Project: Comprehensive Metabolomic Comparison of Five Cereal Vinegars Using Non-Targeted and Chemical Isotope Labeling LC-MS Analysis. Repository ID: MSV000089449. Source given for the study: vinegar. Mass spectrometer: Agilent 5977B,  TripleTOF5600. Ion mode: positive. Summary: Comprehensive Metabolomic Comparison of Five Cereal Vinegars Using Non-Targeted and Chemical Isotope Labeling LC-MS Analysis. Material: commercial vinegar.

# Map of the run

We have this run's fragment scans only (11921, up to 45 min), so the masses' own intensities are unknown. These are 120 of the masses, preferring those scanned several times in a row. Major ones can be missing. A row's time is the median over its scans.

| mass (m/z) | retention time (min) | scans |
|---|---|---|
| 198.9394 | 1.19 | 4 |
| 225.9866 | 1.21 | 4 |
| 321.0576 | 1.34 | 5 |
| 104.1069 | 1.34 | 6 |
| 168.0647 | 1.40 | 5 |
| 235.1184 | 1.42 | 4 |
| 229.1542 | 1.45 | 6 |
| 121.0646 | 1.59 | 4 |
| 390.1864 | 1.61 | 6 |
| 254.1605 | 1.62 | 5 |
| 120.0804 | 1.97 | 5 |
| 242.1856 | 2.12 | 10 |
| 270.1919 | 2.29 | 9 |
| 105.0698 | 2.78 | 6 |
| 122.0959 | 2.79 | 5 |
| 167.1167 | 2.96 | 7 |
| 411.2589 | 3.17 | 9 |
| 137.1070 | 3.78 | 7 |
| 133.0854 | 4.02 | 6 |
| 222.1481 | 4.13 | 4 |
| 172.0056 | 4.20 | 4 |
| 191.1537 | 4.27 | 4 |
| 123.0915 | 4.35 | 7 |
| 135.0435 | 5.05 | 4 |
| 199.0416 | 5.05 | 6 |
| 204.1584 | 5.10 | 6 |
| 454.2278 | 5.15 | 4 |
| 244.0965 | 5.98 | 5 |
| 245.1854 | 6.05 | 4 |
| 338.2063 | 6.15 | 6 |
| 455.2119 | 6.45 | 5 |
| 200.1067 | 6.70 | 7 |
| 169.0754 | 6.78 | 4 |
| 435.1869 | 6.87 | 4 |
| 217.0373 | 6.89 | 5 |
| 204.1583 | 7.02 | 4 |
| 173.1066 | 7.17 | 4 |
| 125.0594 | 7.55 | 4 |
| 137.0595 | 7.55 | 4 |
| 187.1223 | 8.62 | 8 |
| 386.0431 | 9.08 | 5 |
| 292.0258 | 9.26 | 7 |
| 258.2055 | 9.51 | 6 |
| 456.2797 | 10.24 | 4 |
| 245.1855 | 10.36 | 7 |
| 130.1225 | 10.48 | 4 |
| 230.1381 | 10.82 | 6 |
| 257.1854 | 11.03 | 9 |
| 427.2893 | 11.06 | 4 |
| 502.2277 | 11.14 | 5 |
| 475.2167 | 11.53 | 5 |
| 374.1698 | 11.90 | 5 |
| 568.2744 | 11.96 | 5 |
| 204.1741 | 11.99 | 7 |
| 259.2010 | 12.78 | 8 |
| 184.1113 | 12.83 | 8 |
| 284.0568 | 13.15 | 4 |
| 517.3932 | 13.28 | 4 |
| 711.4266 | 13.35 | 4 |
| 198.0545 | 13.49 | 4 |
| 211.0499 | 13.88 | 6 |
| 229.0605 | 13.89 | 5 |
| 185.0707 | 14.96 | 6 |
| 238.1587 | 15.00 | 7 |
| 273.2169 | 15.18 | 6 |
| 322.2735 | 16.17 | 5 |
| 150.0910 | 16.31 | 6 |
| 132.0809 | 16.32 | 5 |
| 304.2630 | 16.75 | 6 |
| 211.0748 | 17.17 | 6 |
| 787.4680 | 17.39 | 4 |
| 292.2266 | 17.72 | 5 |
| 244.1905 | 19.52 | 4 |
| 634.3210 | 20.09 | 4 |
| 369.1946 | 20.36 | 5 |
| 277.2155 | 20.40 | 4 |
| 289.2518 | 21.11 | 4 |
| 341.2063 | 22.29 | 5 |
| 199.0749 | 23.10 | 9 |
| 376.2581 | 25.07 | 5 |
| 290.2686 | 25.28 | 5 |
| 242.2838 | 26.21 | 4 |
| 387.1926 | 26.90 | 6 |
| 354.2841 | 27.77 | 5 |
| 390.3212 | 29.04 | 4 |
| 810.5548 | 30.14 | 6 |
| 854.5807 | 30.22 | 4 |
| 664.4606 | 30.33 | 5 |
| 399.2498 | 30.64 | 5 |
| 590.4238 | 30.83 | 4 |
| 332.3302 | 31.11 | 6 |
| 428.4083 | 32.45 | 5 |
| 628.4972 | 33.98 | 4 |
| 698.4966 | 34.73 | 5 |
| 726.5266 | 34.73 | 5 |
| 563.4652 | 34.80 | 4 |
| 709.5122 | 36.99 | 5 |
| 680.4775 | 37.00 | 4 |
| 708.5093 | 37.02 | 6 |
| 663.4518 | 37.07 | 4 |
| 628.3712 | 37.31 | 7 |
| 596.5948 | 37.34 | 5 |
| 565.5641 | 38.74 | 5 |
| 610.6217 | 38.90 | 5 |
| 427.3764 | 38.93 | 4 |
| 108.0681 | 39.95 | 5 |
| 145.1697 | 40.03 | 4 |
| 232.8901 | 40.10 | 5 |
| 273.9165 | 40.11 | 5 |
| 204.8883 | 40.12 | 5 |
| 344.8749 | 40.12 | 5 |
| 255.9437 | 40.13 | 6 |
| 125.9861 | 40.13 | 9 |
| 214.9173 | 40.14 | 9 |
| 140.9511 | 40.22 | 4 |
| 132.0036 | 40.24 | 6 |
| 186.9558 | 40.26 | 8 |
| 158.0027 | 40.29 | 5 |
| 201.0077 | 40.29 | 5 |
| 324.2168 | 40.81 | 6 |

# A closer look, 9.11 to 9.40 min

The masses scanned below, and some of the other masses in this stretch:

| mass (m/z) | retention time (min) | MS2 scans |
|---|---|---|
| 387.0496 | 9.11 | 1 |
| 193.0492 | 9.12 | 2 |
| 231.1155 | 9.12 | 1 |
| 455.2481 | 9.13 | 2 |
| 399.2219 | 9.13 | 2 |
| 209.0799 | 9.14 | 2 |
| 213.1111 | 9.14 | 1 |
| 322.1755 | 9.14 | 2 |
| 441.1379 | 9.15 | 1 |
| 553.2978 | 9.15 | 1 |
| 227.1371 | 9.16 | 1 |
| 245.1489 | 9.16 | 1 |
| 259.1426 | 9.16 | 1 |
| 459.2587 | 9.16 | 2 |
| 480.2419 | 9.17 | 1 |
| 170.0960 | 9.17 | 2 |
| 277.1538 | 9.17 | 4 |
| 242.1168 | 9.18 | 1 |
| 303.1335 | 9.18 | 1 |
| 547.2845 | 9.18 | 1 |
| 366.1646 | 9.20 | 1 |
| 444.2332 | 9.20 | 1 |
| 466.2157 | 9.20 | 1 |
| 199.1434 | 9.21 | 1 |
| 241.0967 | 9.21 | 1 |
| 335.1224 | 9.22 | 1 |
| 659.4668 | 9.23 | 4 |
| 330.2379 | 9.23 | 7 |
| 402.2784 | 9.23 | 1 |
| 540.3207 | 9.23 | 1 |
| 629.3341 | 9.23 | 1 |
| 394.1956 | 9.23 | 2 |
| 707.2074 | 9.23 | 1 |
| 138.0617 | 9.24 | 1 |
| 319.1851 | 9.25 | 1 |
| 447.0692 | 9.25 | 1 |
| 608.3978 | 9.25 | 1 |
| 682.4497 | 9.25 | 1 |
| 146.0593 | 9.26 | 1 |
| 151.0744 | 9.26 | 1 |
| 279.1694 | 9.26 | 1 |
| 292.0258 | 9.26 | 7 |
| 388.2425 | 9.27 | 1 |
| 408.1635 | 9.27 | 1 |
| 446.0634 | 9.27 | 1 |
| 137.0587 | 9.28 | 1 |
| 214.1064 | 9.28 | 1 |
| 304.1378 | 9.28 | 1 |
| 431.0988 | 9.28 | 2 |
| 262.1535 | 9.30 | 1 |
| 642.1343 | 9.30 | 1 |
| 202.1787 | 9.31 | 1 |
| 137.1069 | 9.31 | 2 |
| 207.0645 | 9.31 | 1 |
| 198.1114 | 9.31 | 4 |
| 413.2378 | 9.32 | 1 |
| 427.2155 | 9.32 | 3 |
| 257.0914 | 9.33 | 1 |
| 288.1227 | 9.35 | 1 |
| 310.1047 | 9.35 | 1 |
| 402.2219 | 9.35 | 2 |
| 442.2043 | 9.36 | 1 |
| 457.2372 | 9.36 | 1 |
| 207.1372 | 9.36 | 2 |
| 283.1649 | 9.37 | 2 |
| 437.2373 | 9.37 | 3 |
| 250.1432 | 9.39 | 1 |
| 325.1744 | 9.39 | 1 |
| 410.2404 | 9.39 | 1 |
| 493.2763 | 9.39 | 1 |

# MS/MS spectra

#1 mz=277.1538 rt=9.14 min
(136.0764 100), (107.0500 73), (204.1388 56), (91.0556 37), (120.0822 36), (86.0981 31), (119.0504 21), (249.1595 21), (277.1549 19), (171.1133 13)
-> Tentative: Cyclo(Tyr-Leu) (C15H20N2O3, [M+H]+), CC(C)CC1NC(=O)C(Cc2ccc(O)cc2)NC1=O, or a close isomer.
Peaks:
- 277.1549 = C15H21N2O3+ precursor
- 249.1595 = C14H21N2O2+ (loss of CO)
- 204.1388 = C13H18NO+ (loss of C2H3NO2)
- 171.1133 = C8H15N2O2+
- 136.0764 = C8H10NO+
- 107.0500 = C7H7O+

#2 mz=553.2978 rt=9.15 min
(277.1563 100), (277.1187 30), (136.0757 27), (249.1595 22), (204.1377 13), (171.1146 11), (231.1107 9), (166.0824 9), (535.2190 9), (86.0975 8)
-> Comes out with scan 1, and the two masses fit one molecule, C15H20N2O3, as [M+H]+ there and [2M+H]+ here. That would make the ion C30H41N4O6+.
Peaks:
- 277.1563 = C15H21N2O3+
- 277.1187 = C14H17N2O4+
- 249.1595 = C14H21N2O2+
- 204.1377 = C13H18NO+
- 166.0824 = C4H12N3O4+
- 136.0757 = C8H10NO+
- 86.0975 = C5H12N+

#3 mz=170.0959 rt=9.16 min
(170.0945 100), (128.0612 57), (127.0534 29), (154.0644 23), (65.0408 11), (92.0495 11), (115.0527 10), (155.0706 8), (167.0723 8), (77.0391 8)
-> Neutral losses: C6H6 to 92.0495. Ranked ion formulas (unconfirmed): C12H12N+ 0.94. Under C12H12N+: peaks explained: 154.0644 C11H8N+, 127.0534 C10H7+, 92.0495 C6H6N+, 77.0391 C6H5+. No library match.

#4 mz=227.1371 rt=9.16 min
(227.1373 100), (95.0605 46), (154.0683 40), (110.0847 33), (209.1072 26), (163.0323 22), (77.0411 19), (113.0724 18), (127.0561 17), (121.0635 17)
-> No formula scored well. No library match.

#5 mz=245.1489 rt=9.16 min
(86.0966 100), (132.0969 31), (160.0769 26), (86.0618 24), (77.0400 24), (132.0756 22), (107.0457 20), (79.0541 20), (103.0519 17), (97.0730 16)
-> Best ion formula, uncertain: C11H21N2O4+.

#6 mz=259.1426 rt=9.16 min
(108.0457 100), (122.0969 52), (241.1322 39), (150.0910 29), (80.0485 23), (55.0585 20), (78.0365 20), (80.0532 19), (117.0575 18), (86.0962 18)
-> Neutral losses: H2O to 241.1322. Low-mass fragments fit 122.0969 C8H12N+, 86.0962 C5H12N+. No formula scored well. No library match.

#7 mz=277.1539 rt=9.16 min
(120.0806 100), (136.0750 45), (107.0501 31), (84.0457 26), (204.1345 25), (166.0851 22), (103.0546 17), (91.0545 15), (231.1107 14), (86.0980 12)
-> Ion formula C15H21N2O3+; adduct and structure open. (p = 1.00).
Ranked candidates:
- Cyclo(Tyr-Leu), CC(C)CC1NC(=O)C(Cc2ccc(O)cc2)NC1=O as [M+H]+, p=0.21
- CCC(C)C1NC(=O)C(Cc2ccc(O)cc2)NC1=O as [M+H]+, p=0.21
- H-Leu-Tyr-OH, CC(C)CC(N)C(=O)NC(Cc1ccc(O)cc1)C(=O)O as [M+H-H2O]+, p=0.03
- something else, p=0.55
Peaks:
- 136.0750 = C8H10NO+
- 120.0806 = C8H10N+
- 107.0501 = C7H7O+
- 103.0546 = C8H7+
- 91.0545 = C7H7+

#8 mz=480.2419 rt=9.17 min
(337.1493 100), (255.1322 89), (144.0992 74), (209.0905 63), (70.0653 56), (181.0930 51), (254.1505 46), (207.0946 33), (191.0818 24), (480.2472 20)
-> Low-mass fragments fit 70.0653 C4H8N+. No formula scored well. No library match.

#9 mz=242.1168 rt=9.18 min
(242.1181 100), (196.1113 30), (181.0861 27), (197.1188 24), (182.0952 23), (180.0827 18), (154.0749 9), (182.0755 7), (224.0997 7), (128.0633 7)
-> Likely formula C15H15NO2 ([M+H]+, ion C15H16NO2+).

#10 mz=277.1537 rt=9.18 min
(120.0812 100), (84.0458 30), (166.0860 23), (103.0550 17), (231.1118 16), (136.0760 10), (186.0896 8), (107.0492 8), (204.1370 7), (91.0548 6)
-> Best ion formula, uncertain: C15H21N2O3+. (p = 0.80). Likely class: Carboxylic acids and derivatives.
Peaks:
- 231.1118 = C13H15N2O2+ (loss of C2H6O)
- 204.1370 = C13H18NO+ (loss of C2H3NO2)
- 166.0860 = C9H12NO2+
- 136.0760 = C8H10NO+
- 120.0812 = C8H10N+
- 107.0492 = C7H7O+
- 103.0550 = C8H7+
- 91.0548 = C7H7+

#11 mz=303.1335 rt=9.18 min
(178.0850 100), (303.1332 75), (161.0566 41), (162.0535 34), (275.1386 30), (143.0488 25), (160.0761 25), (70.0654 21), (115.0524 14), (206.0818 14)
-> Best ion formula, uncertain: C16H19N2O4+. The call may need more than this one scan. (p = 0.61).
Ranked candidates for C16H18N2O4 [M+H]+:
- Cc1ncc(CO)c(C2NCCc3cc(O)c(O)cc32)c1O, p=0.13
- N=C(CCc1noc2c1C(=O)CCC2)C1=C(O)CCCC1=O, p=0.03
- something else, p=0.84
Peaks:
- 303.1332 = C16H19N2O4+ precursor
- 275.1386 = C15H19N2O3+ (loss of CO)
- 206.0818 = C11H12NO3+ (loss of C5H7NO)
- 161.0566 = C5H9N2O4+
- 160.0761 = C10H10NO+
- 143.0488 = C10H7O+
- 70.0654 = C4H8N+

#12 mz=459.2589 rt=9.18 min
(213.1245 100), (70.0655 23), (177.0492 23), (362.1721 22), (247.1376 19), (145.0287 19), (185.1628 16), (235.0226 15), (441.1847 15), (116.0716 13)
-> Best ion formula, uncertain: C24H35N4O5+. (p = 0.54).
Ranked candidates for C24H34N4O5 [M+H]+:
- CC(C)C(NC(=O)C(N)Cc1ccccc1)C(=O)N1CCCC1C(=O)N1CCCC1C(=O)O (in silico), p=0.05
- CCCC(N)C(=O)NC(Cc1ccccc1)C(=O)N1CCCC1C(=O)N1CCCC1C(=O)O (in silico), p=0.04
- CC(C)C(N)C(=O)NC(Cc1ccccc1)C(=O)N1CCCC1C(=O)N1CCCC1C(=O)O (in silico), p=0.03
- something else, p=0.88
Peaks:
- 362.1721 = C18H24N3O5+ (loss of C6H11N)
- 235.0226 = C9H5N3O5+•
- 213.1245 = C10H17N2O3+
- 145.0287 = C9H5O2+
- 116.0716 = C5H10NO2+
- 70.0655 = C4H8N+

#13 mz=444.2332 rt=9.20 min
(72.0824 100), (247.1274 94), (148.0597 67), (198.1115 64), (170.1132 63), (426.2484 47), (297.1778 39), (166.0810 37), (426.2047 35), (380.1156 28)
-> No formula scored well. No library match.

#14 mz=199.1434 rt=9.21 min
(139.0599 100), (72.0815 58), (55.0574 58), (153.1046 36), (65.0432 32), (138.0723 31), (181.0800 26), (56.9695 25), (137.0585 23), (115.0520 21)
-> Best ion formula, uncertain: C10H19N2O2+. The call may need more than this one scan. Much of the strong signal is not assigned to this ion.

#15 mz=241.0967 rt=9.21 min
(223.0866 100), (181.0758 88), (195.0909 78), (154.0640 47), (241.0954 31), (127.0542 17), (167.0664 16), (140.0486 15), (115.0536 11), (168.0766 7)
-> Formula C14H12N2O2, ion [M+H]+. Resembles 3-(9H-pyrido(3,4-b)indol-1-yl)propanoic acid (O=C(O)CCc1nccc2c1[nH]c1ccccc12) but not peak for peak; possibly an isomer.
Peaks:
- 241.0954 = C14H13N2O2+ precursor
- 223.0866 = C14H11N2O+ (loss of H2O)
- 195.0909 = C13H11N2+ (loss of CH2O2)
- 181.0758 = C12H9N2+ (loss of C2H4O2)
- 140.0486 = C10H6N+
- 115.0536 = C9H7+

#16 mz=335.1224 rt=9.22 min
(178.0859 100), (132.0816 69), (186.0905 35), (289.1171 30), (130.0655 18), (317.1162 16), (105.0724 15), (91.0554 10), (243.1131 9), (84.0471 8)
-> Likely formula C16H18N2O6 ([M+H]+, ion C16H19N2O6+). (p = 0.97). Likely class: Carboxylic acids and derivatives.
Peaks:
- 289.1171 = C15H17N2O4+ (loss of CH2O2)
- 243.1131 = C14H15N2O2+ (loss of C2H4O4)
- 186.0905 = C12H12NO+
- 178.0859 = C10H12NO2+
- 132.0816 = C9H10N+
- 130.0655 = C9H8N+
- 91.0554 = C7H7+

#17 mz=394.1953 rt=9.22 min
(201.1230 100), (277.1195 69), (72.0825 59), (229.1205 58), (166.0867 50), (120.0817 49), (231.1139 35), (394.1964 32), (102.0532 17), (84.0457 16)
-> [M+H]+ of C19H27N3O6; a weak lead is Val-Glu-Phe, CC(C)C(N)C(=O)NC(CCC(=O)O)C(=O)NC(Cc1ccccc1)C(=O)O or something close to it. (p = 0.67).
Peaks:
- 394.1964 = C19H28N3O6+ precursor
- 277.1195 = C14H17N2O4+
- 231.1139 = C13H15N2O2+
- 229.1205 = C13H15N3O+•
- 201.1230 = C9H17N2O3+
- 166.0867 = C9H12NO2+
- 120.0817 = C8H10N+

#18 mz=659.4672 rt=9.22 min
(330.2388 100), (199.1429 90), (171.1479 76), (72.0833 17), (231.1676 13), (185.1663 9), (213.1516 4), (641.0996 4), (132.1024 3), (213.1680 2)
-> Ion formula C32H63N6O8+; adduct and structure open. (p = 1.00).
Peaks:
- 330.2388 = C16H32N3O4+

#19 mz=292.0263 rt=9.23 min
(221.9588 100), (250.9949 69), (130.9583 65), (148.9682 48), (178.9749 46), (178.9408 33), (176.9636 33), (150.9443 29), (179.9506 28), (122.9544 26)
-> Likely inorganic or metal-containing ion. A better scan would help confirm this. (p = 0.78)

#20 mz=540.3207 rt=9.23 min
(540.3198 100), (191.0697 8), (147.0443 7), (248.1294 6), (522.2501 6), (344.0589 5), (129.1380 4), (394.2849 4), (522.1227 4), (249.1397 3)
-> Low-mass fragments fit 129.1380 C7H17N2+. No formula scored well. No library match.

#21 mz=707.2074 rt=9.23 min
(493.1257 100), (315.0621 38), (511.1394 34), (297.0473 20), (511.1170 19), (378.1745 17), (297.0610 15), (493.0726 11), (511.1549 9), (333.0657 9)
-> Ranked ion formulas (unconfirmed): C23H39N4O21+ 0.12. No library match.

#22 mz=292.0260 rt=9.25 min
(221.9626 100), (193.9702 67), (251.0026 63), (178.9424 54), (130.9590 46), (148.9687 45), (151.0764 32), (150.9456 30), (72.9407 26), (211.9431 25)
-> Likely inorganic or metal-containing ion. (p = 0.80)

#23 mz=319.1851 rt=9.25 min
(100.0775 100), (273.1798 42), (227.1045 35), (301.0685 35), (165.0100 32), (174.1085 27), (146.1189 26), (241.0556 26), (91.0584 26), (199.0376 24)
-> Neutral losses: CH2O2 to 273.1798. No formula scored well. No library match.

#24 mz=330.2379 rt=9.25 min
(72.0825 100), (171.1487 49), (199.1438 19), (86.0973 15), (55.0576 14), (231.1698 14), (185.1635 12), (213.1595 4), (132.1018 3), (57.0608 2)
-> Ion formula C16H32N3O4+; adduct and structure open. Much of the strong signal is not assigned to this ion.

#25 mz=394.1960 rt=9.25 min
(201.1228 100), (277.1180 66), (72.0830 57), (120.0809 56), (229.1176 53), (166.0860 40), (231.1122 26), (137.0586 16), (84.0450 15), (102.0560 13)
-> [M+H]+ of C19H27N3O6; a weak lead is Val-Glu-Phe, CC(C)C(N)C(=O)NC(CCC(=O)O)C(=O)NC(Cc1ccccc1)C(=O)O or something close to it. (p = 0.67).
Peaks:
- 277.1180 = C14H17N2O4+
- 231.1122 = C13H15N2O2+
- 229.1176 = C10H17N2O4+
- 201.1228 = C9H17N2O3+
- 166.0860 = C9H12NO2+
- 137.0586 = C6H7N3O+•
- 120.0809 = C8H10N+
- 102.0560 = C4H8NO2+
- 84.0450 = C4H6NO+

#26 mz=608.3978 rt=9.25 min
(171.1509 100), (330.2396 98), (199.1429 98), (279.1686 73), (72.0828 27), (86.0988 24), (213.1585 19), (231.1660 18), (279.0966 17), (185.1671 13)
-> Best ion formula, uncertain: C31H54N5O7+. (p = 0.51).
Peaks:
- 330.2396 = C16H32N3O4+

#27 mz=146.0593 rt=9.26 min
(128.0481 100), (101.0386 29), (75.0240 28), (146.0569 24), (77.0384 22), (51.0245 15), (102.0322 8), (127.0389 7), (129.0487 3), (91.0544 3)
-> Best ion formula, uncertain: C9H8NO+. The call may need more than this one scan.

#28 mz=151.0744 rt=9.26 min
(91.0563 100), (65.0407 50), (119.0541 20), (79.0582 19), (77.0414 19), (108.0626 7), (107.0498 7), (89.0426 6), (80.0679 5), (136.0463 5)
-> Best ion formula, uncertain: C9H11O2+. The call may need more than this one scan. Much of the strong signal is not assigned to this ion.

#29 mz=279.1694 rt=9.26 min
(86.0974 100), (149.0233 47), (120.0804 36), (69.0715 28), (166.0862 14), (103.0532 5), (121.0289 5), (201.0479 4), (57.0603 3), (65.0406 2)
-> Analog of Valylphenylalanine (CC(C)C(N)C(=O)NC(Cc1ccccc1)C(=O)O); mass difference +14.0157, +CH2. (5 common, 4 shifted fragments) Formula C15H22N2O3, [M+H]+. Reads as one more CH2 (methylated form or homolog). The scaffold is a hypothesis.
Peaks:
- 166.0862 = C9H12NO2+
- 120.0804 = C8H10N+
- 103.0532 = C8H7+
- 86.0974 = C5H12N+

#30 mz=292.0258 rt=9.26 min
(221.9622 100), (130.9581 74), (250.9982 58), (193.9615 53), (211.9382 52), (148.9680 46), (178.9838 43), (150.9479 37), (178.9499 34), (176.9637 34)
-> Likely inorganic or metal-containing ion. A better scan would help confirm this. (p = 0.78)

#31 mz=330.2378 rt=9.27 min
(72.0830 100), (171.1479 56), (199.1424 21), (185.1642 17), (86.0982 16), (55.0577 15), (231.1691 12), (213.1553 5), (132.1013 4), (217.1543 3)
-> Ion formula C16H32N3O4+; adduct and structure open. A better scan would help confirm this. Much of the strong signal is not assigned to this ion.

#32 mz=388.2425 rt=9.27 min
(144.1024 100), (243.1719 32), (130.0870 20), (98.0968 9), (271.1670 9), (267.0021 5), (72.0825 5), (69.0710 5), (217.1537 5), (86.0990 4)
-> Likely formula C18H33N3O6 ([M+H]+, ion C18H34N3O6+). (p = 0.98).
Peaks:
- 271.1670 = C13H23N2O4+
- 243.1719 = C12H23N2O3+
- 217.1537 = C10H21N2O3+
- 144.1024 = C7H14NO2+
- 130.0870 = C6H12NO2+
- 98.0968 = C6H12N+
- 69.0710 = C5H9+

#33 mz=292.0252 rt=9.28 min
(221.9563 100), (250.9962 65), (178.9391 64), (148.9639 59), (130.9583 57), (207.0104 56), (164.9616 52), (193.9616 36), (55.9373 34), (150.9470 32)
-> Likely inorganic or metal-containing ion. A better scan would help confirm this. (p = 0.78)

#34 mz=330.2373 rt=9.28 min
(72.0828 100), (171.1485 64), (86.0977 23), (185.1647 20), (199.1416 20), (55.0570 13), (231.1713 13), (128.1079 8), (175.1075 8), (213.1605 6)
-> Best ion formula, uncertain: C16H32N3O4+. A better scan would help confirm this. Much of the strong signal is not assigned to this ion.

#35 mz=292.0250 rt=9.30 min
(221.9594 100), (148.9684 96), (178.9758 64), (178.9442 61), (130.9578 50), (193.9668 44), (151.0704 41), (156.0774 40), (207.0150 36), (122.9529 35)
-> Likely inorganic or metal-containing ion. A better scan would help confirm this. (p = 0.78)

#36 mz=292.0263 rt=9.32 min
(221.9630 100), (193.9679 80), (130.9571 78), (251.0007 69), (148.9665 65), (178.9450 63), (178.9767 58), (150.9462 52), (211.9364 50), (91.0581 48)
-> Likely inorganic or metal-containing ion. A better scan would help confirm this. (p = 0.78)

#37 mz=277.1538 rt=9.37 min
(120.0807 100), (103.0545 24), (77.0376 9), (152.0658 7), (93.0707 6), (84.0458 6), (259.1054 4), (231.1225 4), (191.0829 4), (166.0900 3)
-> Ion formula C15H21N2O3+; adduct and structure open. Possibly formed in the source. (p = 0.96).
Peaks:
- 120.0807 = C8H10N+
- 103.0545 = C8H7+
- 93.0707 = C7H9+
- 77.0376 = C6H5+

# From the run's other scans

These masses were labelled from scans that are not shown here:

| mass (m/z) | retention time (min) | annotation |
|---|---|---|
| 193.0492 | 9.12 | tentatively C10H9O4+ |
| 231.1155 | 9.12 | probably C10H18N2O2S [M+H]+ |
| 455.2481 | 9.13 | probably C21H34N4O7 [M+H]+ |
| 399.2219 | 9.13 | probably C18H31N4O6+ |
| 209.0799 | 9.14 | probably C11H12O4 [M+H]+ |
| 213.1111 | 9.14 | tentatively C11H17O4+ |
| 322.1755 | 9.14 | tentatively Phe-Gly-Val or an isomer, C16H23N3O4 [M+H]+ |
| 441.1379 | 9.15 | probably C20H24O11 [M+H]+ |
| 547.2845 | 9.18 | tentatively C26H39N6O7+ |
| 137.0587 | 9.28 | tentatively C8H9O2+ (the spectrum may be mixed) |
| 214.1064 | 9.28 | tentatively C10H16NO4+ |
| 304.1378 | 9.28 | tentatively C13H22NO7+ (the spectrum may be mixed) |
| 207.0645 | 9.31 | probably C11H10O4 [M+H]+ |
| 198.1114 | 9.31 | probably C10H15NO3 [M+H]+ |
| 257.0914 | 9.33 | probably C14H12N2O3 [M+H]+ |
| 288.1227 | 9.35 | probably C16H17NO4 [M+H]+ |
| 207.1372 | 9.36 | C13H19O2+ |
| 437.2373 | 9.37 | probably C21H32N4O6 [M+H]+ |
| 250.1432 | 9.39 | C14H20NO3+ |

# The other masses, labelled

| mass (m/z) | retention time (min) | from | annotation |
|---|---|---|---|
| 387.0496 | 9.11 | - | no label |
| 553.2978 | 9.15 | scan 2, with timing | probably [2M+H]+ of the molecule that gives 277.1538 (tentatively Cyclo(Tyr-Leu) or an isomer) |
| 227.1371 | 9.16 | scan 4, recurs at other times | no label (perhaps background, or a peak's tail) |
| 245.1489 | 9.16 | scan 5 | tentatively C11H21N2O4+ |
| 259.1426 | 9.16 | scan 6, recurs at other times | no label (perhaps background, or a peak's tail) |
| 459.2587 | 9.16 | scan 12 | tentatively C24H35N4O5+ |
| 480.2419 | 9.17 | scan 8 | no label |
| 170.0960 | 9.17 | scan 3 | no label |
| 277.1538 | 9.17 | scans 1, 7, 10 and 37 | tentatively Cyclo(Tyr-Leu) or an isomer, C15H20N2O3 [M+H]+ |
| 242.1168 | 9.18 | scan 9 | probably C15H15NO2 [M+H]+ |
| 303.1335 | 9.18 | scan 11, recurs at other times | tentatively C16H19N2O4+ (perhaps background, or a peak's tail) |
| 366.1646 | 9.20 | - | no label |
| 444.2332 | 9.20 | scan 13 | no label |
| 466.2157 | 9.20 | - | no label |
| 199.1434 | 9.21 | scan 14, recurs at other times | tentatively C10H19N2O2+ (the spectrum may be mixed) (perhaps background, or a peak's tail) |
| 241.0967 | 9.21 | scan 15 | tentatively 3-(9H-pyrido(3,4-b)indol-1-yl)propanoic acid or an isomer, C14H12N2O2 [M+H]+ |
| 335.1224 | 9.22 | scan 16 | probably C16H18N2O6 [M+H]+ |
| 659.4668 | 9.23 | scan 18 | C32H63N6O8+ |
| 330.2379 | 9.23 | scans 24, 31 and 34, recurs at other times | probably C16H32N3O4+ (the spectrum may be mixed) (perhaps background, or a peak's tail) |
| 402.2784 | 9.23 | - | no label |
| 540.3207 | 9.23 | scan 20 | no label |
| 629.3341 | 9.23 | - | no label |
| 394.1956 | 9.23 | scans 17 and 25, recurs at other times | tentatively Val-Glu-Phe or an isomer, C19H27N3O6 [M+H]+ (perhaps background, or a peak's tail) |
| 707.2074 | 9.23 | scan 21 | no label |
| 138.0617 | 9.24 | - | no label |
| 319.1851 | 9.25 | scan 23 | no label |
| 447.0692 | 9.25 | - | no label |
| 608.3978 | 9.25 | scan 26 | tentatively C31H54N5O7+ |
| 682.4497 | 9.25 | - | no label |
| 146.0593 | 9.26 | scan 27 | tentatively C9H8NO+ |
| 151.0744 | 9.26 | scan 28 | tentatively C9H11O2+ (the spectrum may be mixed) |
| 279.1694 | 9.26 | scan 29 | probably C15H22N2O3 [M+H]+ |
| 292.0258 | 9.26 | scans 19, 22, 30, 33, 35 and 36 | probably an inorganic or metal-containing ion |
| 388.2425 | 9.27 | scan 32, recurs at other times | probably C18H33N3O6 [M+H]+ (perhaps background, or a peak's tail) |
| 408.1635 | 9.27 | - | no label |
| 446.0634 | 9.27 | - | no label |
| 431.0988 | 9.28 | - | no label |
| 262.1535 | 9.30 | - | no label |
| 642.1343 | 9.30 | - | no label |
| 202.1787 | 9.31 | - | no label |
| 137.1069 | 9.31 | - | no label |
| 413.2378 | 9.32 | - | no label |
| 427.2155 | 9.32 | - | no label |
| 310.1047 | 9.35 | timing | probably [M+Na]+ of the molecule that gives 288.1227 (C16H17NO4) |
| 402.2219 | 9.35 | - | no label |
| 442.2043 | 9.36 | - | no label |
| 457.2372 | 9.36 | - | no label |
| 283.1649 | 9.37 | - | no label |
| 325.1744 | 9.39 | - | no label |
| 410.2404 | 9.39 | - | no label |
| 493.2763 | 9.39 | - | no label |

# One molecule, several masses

- At 9.17 min, 2 masses probably come from one molecule, tentatively Cyclo(Tyr-Leu) or an isomer (C15H20N2O3): 277.1538 [M+H]+ and 553.2978 [2M+H]+.
- At 9.35 min, 2 masses probably come from one molecule, C16H17NO4: 288.1227 [M+H]+ and 310.1047 [M+Na]+.